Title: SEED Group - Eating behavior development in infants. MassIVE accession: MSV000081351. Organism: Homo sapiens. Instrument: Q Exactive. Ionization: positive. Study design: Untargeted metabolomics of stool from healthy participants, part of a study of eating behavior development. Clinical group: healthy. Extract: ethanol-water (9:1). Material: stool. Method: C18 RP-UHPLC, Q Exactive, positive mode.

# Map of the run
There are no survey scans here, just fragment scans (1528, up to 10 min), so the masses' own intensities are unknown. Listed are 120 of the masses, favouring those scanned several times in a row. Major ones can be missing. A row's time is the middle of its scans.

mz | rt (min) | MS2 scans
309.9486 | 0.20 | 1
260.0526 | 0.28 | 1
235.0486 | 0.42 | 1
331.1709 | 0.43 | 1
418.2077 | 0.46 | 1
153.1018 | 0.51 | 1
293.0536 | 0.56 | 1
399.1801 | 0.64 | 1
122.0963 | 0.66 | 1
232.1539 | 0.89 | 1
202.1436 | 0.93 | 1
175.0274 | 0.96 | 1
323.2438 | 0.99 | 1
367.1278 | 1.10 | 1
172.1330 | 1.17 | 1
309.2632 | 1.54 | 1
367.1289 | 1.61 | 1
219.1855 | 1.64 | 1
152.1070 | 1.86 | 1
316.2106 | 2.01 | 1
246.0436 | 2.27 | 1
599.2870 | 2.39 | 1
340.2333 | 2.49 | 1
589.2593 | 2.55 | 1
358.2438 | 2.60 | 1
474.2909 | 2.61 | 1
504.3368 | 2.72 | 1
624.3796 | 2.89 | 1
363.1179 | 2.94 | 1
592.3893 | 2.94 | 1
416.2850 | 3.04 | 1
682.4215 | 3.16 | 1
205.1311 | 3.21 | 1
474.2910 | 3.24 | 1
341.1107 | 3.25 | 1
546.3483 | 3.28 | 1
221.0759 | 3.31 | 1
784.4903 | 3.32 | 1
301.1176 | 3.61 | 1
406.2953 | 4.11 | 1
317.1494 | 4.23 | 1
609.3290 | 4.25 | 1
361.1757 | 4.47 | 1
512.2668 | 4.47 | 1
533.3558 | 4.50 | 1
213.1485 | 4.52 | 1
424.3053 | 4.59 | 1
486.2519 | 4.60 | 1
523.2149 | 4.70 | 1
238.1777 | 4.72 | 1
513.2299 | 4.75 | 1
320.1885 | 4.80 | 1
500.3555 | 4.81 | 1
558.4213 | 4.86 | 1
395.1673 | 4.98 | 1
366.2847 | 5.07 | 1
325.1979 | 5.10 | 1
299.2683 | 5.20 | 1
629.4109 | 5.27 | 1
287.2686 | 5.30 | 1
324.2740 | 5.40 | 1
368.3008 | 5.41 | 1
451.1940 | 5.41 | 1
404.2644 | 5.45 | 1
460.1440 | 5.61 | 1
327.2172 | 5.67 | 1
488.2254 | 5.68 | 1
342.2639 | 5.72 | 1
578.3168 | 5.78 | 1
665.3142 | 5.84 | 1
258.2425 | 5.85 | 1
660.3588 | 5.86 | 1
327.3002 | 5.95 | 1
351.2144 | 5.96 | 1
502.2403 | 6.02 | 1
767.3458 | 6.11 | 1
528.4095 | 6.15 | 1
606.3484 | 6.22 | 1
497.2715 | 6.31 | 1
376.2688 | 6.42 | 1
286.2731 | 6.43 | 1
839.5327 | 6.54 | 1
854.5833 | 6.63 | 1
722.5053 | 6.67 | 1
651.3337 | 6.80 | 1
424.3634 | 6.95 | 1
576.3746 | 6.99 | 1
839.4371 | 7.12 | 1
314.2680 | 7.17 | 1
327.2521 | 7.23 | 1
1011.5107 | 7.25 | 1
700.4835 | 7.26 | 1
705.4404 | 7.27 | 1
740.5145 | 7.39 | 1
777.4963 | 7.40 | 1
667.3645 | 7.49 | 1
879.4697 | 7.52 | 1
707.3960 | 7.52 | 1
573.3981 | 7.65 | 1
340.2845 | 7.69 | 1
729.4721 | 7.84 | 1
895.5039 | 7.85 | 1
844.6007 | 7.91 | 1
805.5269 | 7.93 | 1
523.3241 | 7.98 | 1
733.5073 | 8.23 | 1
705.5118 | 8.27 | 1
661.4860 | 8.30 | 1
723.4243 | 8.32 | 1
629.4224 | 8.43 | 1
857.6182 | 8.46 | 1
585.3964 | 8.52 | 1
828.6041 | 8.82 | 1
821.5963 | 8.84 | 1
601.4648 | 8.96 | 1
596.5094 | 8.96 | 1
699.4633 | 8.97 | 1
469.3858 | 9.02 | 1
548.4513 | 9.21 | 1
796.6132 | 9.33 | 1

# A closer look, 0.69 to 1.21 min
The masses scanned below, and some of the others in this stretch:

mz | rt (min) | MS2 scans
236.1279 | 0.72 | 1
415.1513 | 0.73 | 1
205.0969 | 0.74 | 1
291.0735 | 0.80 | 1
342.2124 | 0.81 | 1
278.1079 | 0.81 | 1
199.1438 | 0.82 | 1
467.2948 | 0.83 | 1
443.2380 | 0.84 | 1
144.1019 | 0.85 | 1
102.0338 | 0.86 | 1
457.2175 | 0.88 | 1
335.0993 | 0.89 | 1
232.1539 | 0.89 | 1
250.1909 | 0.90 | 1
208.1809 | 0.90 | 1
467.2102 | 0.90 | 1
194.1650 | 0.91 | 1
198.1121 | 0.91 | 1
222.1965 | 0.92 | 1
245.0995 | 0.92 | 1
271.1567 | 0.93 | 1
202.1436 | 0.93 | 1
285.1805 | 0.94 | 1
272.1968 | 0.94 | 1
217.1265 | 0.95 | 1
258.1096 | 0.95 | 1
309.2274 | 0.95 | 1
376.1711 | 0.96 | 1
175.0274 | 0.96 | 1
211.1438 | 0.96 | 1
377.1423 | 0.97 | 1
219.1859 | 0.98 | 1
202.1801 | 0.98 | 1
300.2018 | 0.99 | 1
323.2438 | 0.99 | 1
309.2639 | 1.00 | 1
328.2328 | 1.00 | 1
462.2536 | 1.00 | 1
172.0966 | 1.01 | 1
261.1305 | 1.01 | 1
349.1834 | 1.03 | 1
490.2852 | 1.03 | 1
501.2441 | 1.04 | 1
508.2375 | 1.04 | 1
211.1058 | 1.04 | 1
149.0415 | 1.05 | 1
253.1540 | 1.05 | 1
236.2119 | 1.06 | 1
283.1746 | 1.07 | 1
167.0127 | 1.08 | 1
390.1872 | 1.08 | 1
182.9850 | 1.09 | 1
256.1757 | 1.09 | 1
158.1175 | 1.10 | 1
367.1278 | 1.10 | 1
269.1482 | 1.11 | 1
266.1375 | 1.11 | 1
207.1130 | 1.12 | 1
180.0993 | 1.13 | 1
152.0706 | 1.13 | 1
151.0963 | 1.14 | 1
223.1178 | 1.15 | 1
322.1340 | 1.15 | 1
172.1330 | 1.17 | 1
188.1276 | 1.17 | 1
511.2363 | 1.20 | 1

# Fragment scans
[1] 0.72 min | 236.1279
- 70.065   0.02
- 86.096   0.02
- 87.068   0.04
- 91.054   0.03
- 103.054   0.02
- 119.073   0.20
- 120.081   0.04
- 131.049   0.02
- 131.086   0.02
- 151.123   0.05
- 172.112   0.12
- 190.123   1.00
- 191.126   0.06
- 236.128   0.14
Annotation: Likely formula C13H17NO3 ([M+H]+, ion C13H18NO3+). Class: Carboxylic acids and derivatives.
Peak formulas, by exact mass: 236.128 = C13H18NO3+ (precursor); 190.123 = C12H16NO+ loss of CH2O2; 172.112 = C12H14N+ loss of CH2O2 + H2O; 119.073 = C8H9N+•
Possible structures for C13H17NO3 [M+H]+ (probability): 0.19 CC(=O)C(C)NC(Cc1ccccc1)C(=O)O (in silico); 0.81 none of these

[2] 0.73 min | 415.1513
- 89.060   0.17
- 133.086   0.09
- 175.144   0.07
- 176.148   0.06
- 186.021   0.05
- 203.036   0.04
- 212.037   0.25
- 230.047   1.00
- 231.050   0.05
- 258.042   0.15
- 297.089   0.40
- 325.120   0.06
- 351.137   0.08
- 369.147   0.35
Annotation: Neutral losses: CH2O2 to 369.147. Low-mass fragments fit 89.060 C4H9O2+. Possible markers: 89.060 (polyethylene glycol unit).

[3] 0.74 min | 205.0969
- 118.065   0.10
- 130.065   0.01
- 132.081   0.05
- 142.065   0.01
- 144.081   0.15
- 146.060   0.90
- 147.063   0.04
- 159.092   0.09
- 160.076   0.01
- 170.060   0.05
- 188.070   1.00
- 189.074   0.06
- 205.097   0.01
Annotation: C11H12N2O2, seen as [M+H]+. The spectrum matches Tryptophan, NC(Cc1c[nH]c2ccccc12)C(=O)O (MSI level 2). The isomer O=C(O)CNCc1c[nH]c2ccccc12 fits about as well. Compound class: Organoheterocyclic compounds > Indoles and derivatives.
Peak formulas, by exact mass: 205.097 = C11H13N2O2+ (precursor); 188.070 = C11H10NO2+ loss of NH3; 170.060 = C11H8NO+ loss of H2O + NH3; 160.076 = C10H10NO+ loss of CH3NO; 159.092 = C10H11N2+ loss of CH2O2; 146.060 = C9H8NO+ loss of C2H5NO; 144.081 = C10H10N+ loss of CH3NO2; 142.065 = C10H8N+ loss of CH5NO2; 132.081 = C9H10N+ loss of C2H3NO2; 130.065 = C9H8N+ loss of C2H5NO2; 118.065 = C8H8N+ loss of C3H5NO2

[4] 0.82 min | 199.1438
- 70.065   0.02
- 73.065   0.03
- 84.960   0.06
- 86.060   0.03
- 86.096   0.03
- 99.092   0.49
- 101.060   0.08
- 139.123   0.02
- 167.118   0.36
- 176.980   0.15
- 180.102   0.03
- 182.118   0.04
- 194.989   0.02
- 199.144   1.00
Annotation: Composition C10H19N2O2+; not identified further.
Peak formulas, by exact mass: 199.144 = C10H19N2O2+ (precursor); 182.118 = C10H16NO2+ loss of NH3; 167.118 = C9H15N2O+ loss of CH4O; 139.123 = C8H15N2+ loss of C2H4O2; 101.060 = C5H9O2+ loss of C5H10N2; 99.092 = C5H11N2+; 86.096 = C5H12N+; 86.060 = C4H8NO+; 73.065 = C4H9O+; 70.065 = C4H8N+

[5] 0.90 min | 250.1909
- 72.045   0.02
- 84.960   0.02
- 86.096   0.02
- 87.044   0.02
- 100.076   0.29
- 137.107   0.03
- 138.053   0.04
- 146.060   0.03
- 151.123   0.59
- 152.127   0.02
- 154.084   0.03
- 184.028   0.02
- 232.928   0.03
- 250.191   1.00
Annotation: Tentative composition C14H24N3O+.
Peak formulas, by exact mass: 250.191 = C14H24N3O+ (precursor); 151.123 = C9H15N2+ loss of C5H9NO; 137.107 = C8H13N2+; 100.076 = C5H10NO+

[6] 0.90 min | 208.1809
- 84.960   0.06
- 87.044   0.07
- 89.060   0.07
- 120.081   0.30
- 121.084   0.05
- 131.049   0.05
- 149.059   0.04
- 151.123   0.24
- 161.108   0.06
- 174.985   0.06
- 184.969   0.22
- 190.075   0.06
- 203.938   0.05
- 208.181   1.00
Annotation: Tentative composition C12H22N3+. The call may need more than this one scan.

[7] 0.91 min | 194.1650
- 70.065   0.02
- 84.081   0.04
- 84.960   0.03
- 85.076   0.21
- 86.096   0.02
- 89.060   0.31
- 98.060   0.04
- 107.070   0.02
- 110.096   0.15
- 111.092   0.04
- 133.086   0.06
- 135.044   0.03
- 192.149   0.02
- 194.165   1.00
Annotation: Tentative composition C11H20N3+.

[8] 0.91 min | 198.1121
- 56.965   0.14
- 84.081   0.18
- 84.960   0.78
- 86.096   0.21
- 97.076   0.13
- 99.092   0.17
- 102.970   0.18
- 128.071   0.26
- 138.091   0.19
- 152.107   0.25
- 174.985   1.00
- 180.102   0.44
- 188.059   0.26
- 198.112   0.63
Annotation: Tentative composition C10H16NO3+.

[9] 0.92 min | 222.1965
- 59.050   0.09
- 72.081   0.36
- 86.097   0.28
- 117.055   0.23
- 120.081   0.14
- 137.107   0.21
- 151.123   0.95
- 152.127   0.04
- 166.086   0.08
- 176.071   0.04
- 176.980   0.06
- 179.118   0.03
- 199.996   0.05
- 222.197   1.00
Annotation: Composition C13H24N3+; not identified further.
Peak formulas, by exact mass: 222.197 = C13H24N3+ (precursor); 151.123 = C9H15N2+ loss of C4H9N; 137.107 = C8H13N2+ loss of C5H11N; 120.081 = C8H10N+; 86.097 = C5H12N+; 72.081 = C4H10N+

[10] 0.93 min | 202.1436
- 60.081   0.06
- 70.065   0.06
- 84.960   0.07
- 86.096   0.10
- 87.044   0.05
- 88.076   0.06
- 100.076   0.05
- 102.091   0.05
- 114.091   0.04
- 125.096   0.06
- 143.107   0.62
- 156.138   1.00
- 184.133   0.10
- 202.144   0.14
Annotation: Likely formula C10H19NO3 ([M+H]+, ion C10H20NO3+). Class: Carboxylic acids and derivatives.
Peak formulas, by exact mass: 202.144 = C10H20NO3+ (precursor); 184.133 = C10H18NO2+ loss of H2O; 156.138 = C9H18NO+ loss of CH2O2; 143.107 = C8H15O2+ loss of C2H5NO; 125.096 = C8H13O+ loss of C2H7NO2; 114.091 = C6H12NO+ loss of C4H8O2; 102.091 = C5H12NO+; 100.076 = C5H10NO+; 88.076 = C4H10NO+; 87.044 = C4H7O2+; 86.096 = C5H12N+; 70.065 = C4H8N+; 60.081 = C3H10N+

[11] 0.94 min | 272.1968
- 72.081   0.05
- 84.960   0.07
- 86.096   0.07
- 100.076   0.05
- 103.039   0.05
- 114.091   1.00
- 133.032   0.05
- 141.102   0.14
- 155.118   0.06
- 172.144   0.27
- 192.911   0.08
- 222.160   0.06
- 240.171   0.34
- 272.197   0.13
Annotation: Tentative composition C13H26N3O3+. Another ion of the same compound would help confirm this.
Peak formulas, by exact mass: 272.197 = C13H26N3O3+ (precursor); 240.171 = C12H22N3O2+ loss of CH4O; 222.160 = C12H20N3O+; 172.144 = C8H18N3O+; 155.118 = C8H15N2O+; 141.102 = C7H13N2O+; 114.091 = C6H12NO+; 103.039 = C4H7O3+; 100.076 = C5H10NO+; 86.096 = C5H12N+; 72.081 = C4H10N+

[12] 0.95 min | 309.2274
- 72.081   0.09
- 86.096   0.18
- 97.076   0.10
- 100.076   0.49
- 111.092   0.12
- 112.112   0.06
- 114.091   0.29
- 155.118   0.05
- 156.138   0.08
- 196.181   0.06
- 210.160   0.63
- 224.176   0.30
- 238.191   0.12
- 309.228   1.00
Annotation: Low-mass fragments fit 156.138 C9H18NO+, 155.118 C8H15N2O+, 114.091 C6H12NO+, 112.112 C7H14N+, 111.092 C6H11N2+, 100.076 C5H10NO+, 97.076 C5H9N2+, 86.096 C5H12N+, 72.081 C4H10N+. Possible markers: 86.096 (leucine or isoleucine immonium). Formula candidates: C16H29N4O2+, score 0.13.

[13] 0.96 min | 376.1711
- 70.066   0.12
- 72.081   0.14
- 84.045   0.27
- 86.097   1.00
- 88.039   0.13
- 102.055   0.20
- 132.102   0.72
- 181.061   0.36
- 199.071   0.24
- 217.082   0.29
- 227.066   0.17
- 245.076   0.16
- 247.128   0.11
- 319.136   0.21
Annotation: Likely formula C15H25N3O8 ([M+H]+, ion C15H26N3O8+). Class: Polypeptides.
Peak formulas, by exact mass: 247.128 = C10H19N2O5+; 245.076 = C9H13N2O6+; 227.066 = C9H11N2O5+; 217.082 = C8H13N2O5+; 199.071 = C8H11N2O4+; 181.061 = C8H9N2O3+; 132.102 = C6H14NO2+; 102.055 = C4H8NO2+; 88.039 = C3H6NO2+; 86.097 = C5H12N+; 84.045 = C4H6NO+; 72.081 = C4H10N+; 70.066 = C4H8N+
Possible structures for C15H25N3O8 [M+H]+ (probability): 0.10 Asp-Glu-Leu, CC(C)CC(NC(=O)C(CCC(=O)O)NC(=O)C(N)CC(=O)O)C(=O)O; 0.07 Asp-Glu-Ile, CCC(C)C(NC(=O)C(CCC(=O)O)NC(=O)C(N)CC(=O)O)C(=O)O; 0.04 Glu-Asp-Ile, CCC(C)C(NC(=O)C(CC(=O)O)NC(=O)C(N)CCC(=O)O)C(=O)O; 0.79 none of these

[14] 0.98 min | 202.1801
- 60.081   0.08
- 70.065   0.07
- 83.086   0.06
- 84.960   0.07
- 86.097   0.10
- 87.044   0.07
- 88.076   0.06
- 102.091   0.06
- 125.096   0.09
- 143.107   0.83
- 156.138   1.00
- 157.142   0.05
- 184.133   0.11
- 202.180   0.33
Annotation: Composition C11H24NO2+; not identified further.
Peak formulas, by exact mass: 202.180 = C11H24NO2+ (precursor); 156.138 = C9H18NO+ loss of C2H6O; 143.107 = C8H15O2+ loss of C3H9N; 125.096 = C8H13O+; 102.091 = C5H12NO+; 88.076 = C4H10NO+; 87.044 = C4H7O2+; 86.097 = C5H12N+; 83.086 = C6H11+; 70.065 = C4H8N+; 60.081 = C3H10N+

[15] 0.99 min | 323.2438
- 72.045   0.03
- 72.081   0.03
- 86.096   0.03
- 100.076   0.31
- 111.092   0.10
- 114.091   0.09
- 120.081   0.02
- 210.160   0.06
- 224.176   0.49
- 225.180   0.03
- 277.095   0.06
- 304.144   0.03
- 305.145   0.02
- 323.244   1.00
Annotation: Low-mass fragments fit 114.091 C6H12NO+, 111.092 C6H11N2+, 100.076 C5H10NO+, 86.096 C5H12N+, 72.081 C4H10N+, 72.045 C3H6NO+. Formula candidates: C17H31N4O2+, score 0.25.

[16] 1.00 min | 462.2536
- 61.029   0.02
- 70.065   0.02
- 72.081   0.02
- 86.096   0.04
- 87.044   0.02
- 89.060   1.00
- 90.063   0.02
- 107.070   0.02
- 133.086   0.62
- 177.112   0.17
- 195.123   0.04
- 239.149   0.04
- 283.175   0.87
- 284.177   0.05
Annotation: Likely formula C18H36O12 ([M+NH4]+, ion C18H40NO12+). Class: Organooxygen compounds.
Peak formulas, by exact mass: 283.175 = C12H27O7+; 177.112 = C8H17O4+; 89.060 = C4H9O2+
Possible structures for C18H36O12 [M+NH4]+ (probability): 0.20 OCCOCCOCCOCCOCCOCCOC1OC(CO)C(O)C(O)C1O (in silico); 0.80 none of these

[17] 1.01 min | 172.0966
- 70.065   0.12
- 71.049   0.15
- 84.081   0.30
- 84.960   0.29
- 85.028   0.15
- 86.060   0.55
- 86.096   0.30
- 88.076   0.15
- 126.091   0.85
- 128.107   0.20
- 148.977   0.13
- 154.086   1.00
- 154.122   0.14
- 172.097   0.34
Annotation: Likely formula C8H13NO3 ([M+H]+, ion C8H14NO3+).
Peak formulas, by exact mass: 172.097 = C8H14NO3+ (precursor); 154.086 = C8H12NO2+ loss of H2O; 128.107 = C7H14NO+ loss of CO2; 126.091 = C7H12NO+ loss of CH2O2; 88.076 = C4H10NO+ loss of C4H4O2; 86.096 = C5H12N+ loss of C3H2O3; 86.060 = C4H8NO+ loss of C4H6O2; 85.028 = C4H5O2+ loss of C4H9NO; 84.081 = C5H10N+ loss of C3H4O3; 71.049 = C4H7O+; 70.065 = C4H8N+

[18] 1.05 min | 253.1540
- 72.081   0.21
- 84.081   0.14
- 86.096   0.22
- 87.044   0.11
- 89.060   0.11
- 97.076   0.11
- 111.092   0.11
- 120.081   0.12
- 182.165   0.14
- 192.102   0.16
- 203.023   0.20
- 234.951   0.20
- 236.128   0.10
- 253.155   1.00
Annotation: Tentative composition C13H21N2O3+.
Peak formulas, by exact mass: 253.155 = C13H21N2O3+ (precursor); 236.128 = C13H18NO3+ loss of NH3; 192.102 = C11H14NO2+ loss of C2H7NO; 120.081 = C8H10N+; 111.092 = C6H11N2+; 97.076 = C5H9N2+; 87.044 = C4H7O2+; 86.096 = C5H12N+; 84.081 = C5H10N+; 72.081 = C4H10N+

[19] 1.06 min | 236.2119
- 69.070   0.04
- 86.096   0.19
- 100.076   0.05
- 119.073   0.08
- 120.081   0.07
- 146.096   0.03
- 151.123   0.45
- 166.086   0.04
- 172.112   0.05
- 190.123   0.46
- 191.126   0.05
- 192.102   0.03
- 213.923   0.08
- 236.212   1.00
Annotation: Tentative composition C14H26N3+. The call may need more than this one scan.
Peak formulas, by exact mass: 236.212 = C14H26N3+ (precursor); 151.123 = C9H15N2+ loss of C5H11N; 120.081 = C8H10N+; 119.073 = C8H9N+•; 86.096 = C5H12N+; 69.070 = C5H9+

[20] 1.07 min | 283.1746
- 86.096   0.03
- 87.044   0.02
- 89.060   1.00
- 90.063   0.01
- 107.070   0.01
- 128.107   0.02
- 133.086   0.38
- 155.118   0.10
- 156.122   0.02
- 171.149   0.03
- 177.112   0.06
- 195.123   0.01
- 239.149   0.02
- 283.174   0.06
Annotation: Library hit: Hexaethylene glycol; C12H26O7; [M+H]+; OCCOCCOCCOCCOCCOCCO. Class: Organic oxygen compounds > Organooxygen compounds.
Peak formulas, by exact mass: 283.174 = C12H27O7+ (precursor); 239.149 = C10H23O6+ loss of C2H4O; 195.123 = C8H19O5+ loss of C4H8O2; 177.112 = C8H17O4+; 89.060 = C4H9O2+; 87.044 = C4H7O2+

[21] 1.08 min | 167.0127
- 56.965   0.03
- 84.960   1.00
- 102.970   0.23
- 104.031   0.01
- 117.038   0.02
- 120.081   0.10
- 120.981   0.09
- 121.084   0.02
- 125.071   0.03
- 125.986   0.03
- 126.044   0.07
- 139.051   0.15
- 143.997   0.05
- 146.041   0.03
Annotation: Reads as calcium adduct ion (CaC5H7N2O2+).

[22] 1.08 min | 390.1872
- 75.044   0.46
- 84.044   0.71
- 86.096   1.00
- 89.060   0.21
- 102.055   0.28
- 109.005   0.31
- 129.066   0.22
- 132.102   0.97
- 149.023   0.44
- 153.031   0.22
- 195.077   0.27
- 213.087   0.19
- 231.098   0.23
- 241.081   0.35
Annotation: Tentatively Glu-Glu-Leu, CC(C)CC(NC(=O)C(CCC(=O)O)NC(=O)C(N)CCC(=O)O)C(=O)O or a related isomer (C16H27N3O8, [M+H]+). Class: Polypeptides.
Peak formulas, by exact mass: 241.081 = C10H13N2O5+; 231.098 = C9H15N2O5+; 213.087 = C9H13N2O4+; 195.077 = C9H11N2O3+; 149.023 = C8H5O3+; 132.102 = C6H14NO2+; 129.066 = C5H9N2O2+; 102.055 = C4H8NO2+; 89.060 = C4H9O2+; 86.096 = C5H12N+; 84.044 = C4H6NO+; 75.044 = C3H7O2+
Possible structures for C16H27N3O8 [M+H]+ (probability): 0.34 Glu-Glu-Leu, CC(C)CC(NC(=O)C(CCC(=O)O)NC(=O)C(N)CCC(=O)O)C(=O)O; 0.10 Glu-Glu-Ile, CCC(C)C(NC(=O)C(CCC(=O)O)NC(=O)C(N)CCC(=O)O)C(=O)O; 0.56 none of these

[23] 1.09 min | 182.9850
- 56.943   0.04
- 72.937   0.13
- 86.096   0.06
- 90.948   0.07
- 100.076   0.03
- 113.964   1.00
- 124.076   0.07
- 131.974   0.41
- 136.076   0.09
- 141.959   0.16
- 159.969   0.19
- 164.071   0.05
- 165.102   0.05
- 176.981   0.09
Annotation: Likely inorganic or metal-containing ion.

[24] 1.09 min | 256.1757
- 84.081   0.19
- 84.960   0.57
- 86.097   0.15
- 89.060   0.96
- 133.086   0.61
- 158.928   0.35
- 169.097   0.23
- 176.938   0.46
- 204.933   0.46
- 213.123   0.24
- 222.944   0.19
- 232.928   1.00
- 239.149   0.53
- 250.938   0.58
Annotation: Composition C10H26NO6+; not identified further. Much of the strong signal is not assigned to this ion.

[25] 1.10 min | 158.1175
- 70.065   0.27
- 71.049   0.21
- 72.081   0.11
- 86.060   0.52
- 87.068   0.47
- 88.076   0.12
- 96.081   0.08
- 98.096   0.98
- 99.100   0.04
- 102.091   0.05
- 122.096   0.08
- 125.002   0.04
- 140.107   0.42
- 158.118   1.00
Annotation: Likely formula C8H15NO2 ([M+H]+, ion C8H16NO2+).
Peak formulas, by exact mass: 158.118 = C8H16NO2+ (precursor); 140.107 = C8H14NO+ loss of H2O; 122.096 = C8H12N+ loss of 2 H2O; 102.091 = C5H12NO+ loss of C3H4O; 98.096 = C6H12N+ loss of C2H4O2; 96.081 = C6H10N+ loss of C2H6O2; 88.076 = C4H10NO+ loss of C4H6O; 86.060 = C4H8NO+ loss of C4H8O; 72.081 = C4H10N+ loss of C4H6O2; 71.049 = C4H7O+ loss of C4H9NO; 70.065 = C4H8N+ loss of C4H8O2

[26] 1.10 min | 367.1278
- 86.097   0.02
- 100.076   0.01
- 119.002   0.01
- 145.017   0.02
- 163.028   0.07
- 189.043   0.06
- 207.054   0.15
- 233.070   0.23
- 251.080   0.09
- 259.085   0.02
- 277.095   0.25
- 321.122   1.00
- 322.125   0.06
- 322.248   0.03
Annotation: Neutral losses: CH2O2 to 321.122. Formula candidates: C12H23N4O7S+, score 0.25.

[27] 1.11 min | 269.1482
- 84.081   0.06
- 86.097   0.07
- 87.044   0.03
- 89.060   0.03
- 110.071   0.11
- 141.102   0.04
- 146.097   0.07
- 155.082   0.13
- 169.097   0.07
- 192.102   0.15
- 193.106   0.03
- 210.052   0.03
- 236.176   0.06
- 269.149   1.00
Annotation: Tentative composition C13H21N2O4+. A better scan would help confirm this.
Peak formulas, by exact mass: 269.149 = C13H21N2O4+ (precursor); 192.102 = C11H14NO2+ loss of C2H7NO2; 169.097 = C8H13N2O2+; 155.082 = C7H11N2O2+; 146.097 = C10H12N+; 141.102 = C7H13N2O+; 89.060 = C4H9O2+; 87.044 = C4H7O2+; 86.097 = C5H12N+; 84.081 = C5H10N+

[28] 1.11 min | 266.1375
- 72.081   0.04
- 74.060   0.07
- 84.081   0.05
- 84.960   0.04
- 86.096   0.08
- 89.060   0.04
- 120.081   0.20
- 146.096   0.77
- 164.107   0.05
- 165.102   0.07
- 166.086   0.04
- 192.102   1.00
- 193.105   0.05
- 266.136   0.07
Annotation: Tentative composition C14H20NO4+. Class: Carboxylic acids and derivatives.
Peak formulas, by exact mass: 266.136 = C14H20NO4+ (precursor); 192.102 = C11H14NO2+ loss of C3H6O2; 164.107 = C10H14NO+; 146.096 = C10H12N+; 120.081 = C8H10N+; 86.096 = C5H12N+; 84.081 = C5H10N+; 74.060 = C3H8NO+

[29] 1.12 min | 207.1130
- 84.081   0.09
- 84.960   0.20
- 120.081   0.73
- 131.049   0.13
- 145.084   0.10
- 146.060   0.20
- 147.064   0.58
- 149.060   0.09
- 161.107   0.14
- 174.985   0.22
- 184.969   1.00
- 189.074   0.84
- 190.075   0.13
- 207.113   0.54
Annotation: Tentative composition C11H15N2O2+. Another ion of the same compound would help confirm this. Much of the strong signal is not assigned to this ion.

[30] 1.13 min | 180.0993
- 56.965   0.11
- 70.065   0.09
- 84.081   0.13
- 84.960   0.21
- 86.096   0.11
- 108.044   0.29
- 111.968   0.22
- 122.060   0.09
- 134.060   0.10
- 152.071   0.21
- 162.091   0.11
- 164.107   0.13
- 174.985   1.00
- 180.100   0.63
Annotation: Composition C8H15NNaO2+; not identified further. Another ion of the same compound would help confirm this. Much of the strong signal is not assigned to this ion.

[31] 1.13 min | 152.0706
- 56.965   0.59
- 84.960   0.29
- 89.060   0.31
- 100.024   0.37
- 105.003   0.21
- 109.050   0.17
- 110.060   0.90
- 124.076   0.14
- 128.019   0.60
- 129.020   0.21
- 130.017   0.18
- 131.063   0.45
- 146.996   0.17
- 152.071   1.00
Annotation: Likely formula C8H9NO2 ([M+H]+, ion C8H10NO2+).

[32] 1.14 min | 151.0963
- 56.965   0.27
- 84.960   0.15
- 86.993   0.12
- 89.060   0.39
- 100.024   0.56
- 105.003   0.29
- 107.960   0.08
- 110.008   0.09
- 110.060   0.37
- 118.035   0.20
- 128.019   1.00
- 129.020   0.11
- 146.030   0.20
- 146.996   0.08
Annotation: Composition C6H15O4+; not identified further. A better scan would help confirm this. Much of the strong signal is not assigned to this ion.

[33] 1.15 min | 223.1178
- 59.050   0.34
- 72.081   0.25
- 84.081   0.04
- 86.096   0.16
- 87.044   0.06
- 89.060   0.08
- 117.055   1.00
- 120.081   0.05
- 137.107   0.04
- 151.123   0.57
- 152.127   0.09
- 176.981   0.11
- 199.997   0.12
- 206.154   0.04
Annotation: Low-mass fragments fit 151.123 C9H15N2+, 117.055 C5H9O3+, 89.060 C4H9O2+, 87.044 C4H7O2+, 86.096 C5H12N+, 72.081 C4H10N+, 59.050 C3H7O+. Possible markers: 86.096 (leucine or isoleucine immonium).

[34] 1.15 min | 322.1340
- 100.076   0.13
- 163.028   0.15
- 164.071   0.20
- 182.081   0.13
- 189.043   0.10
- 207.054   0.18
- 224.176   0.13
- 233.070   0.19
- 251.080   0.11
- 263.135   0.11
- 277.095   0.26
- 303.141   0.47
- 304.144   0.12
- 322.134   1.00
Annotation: Low-mass fragments fit 100.076 C5H10NO+.

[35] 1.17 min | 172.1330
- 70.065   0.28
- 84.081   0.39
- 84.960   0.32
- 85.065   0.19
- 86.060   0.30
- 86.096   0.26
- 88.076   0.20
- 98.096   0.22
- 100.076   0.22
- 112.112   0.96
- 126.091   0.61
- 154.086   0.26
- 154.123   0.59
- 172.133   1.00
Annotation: Composition C9H18NO2+; not identified further.
Peak formulas, by exact mass: 172.133 = C9H18NO2+ (precursor); 154.123 = C9H16NO+ loss of H2O; 126.091 = C7H12NO+ loss of C2H6O; 112.112 = C7H14N+ loss of C2H4O2; 100.076 = C5H10NO+ loss of C4H8O; 98.096 = C6H12N+ loss of C3H6O2; 88.076 = C4H10NO+ loss of C5H8O; 86.096 = C5H12N+ loss of C4H6O2; 86.060 = C4H8NO+ loss of C5H10O; 85.065 = C5H9O+ loss of C4H9NO; 84.081 = C5H10N+ loss of C4H8O2; 70.065 = C4H8N+

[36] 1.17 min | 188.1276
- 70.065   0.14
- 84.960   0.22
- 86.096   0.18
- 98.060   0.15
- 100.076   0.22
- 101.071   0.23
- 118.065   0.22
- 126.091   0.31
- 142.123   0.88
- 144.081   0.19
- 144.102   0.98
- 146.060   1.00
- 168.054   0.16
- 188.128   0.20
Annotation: Likely formula C9H17NO3 ([M+H]+, ion C9H18NO3+).
Peak formulas, by exact mass: 188.128 = C9H18NO3+ (precursor); 144.102 = C7H14NO2+ loss of C2H4O; 142.123 = C8H16NO+ loss of CH2O2; 126.091 = C7H12NO+ loss of C2H6O2; 118.065 = C8H8N+; 100.076 = C5H10NO+ loss of C4H8O2; 98.060 = C5H8NO+ loss of C4H10O2; 86.096 = C5H12N+; 70.065 = C4H8N+

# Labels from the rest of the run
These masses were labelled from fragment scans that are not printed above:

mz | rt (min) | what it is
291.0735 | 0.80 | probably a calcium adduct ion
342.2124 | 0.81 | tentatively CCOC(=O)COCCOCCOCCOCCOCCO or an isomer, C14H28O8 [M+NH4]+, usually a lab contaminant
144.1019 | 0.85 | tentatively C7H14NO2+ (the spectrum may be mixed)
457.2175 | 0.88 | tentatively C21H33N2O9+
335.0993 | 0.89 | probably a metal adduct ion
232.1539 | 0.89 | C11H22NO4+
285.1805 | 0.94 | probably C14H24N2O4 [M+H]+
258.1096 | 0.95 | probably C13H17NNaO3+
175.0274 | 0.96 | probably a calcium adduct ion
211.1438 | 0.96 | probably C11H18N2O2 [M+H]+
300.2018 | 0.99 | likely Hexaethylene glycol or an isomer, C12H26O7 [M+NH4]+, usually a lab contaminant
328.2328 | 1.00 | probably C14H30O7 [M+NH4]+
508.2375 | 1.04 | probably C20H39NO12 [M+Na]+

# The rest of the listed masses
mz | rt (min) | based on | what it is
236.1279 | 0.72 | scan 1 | probably C13H17NO3 [M+H]+
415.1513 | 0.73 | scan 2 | unassigned
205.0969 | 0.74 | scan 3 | putatively Tryptophan or an isomer, C11H12N2O2 [M+H]+
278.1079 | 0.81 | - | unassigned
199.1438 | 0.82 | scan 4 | C10H19N2O2+
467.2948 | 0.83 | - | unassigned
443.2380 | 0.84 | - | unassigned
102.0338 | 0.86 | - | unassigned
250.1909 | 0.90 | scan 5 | tentatively C14H24N3O+
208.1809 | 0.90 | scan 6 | tentatively C12H22N3+
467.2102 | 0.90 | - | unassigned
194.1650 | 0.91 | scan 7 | tentatively C11H20N3+
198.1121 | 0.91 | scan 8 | tentatively C10H16NO3+
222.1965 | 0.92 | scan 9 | C13H24N3+
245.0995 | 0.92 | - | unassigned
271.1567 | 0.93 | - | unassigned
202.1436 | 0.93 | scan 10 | probably C10H19NO3 [M+H]+
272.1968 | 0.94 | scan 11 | tentatively C13H26N3O3+
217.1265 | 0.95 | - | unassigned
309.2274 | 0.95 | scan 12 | unassigned
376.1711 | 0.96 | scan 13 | probably C15H25N3O8 [M+H]+
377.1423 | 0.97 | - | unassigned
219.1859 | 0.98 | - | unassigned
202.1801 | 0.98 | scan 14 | C11H24NO2+
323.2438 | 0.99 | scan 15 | unassigned
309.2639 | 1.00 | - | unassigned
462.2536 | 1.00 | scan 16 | probably C18H36O12 [M+NH4]+
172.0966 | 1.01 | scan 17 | probably C8H13NO3 [M+H]+
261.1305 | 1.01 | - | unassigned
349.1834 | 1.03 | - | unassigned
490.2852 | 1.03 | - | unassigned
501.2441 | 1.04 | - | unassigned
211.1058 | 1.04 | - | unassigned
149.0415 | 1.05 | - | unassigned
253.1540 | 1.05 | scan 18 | tentatively C13H21N2O3+
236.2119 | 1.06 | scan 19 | tentatively C14H26N3+
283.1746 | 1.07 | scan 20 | putatively Hexaethylene glycol, C12H26O7 [M+H]+, usually a lab contaminant
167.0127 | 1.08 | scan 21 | probably a calcium adduct ion
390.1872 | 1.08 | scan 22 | tentatively Glu-Glu-Leu or an isomer, C16H27N3O8 [M+H]+
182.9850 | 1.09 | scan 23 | probably an inorganic or metal-containing ion
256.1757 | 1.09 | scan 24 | probably C10H26NO6+ (the spectrum may be mixed)
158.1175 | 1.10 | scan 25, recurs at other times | probably C8H15NO2 [M+H]+ (perhaps background, or a peak's tail)
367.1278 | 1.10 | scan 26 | unassigned
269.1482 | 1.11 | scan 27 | tentatively C13H21N2O4+
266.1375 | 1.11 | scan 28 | tentatively C14H20NO4+
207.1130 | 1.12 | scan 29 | tentatively C11H15N2O2+ (the spectrum may be mixed)
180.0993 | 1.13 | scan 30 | probably C8H15NNaO2+ (the spectrum may be mixed)
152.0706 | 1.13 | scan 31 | probably C8H9NO2 [M+H]+
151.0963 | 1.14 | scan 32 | probably C6H15O4+ (the spectrum may be mixed)
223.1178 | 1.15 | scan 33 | unassigned
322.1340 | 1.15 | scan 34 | unassigned
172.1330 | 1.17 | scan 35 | C9H18NO2+
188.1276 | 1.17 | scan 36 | probably C9H17NO3 [M+H]+
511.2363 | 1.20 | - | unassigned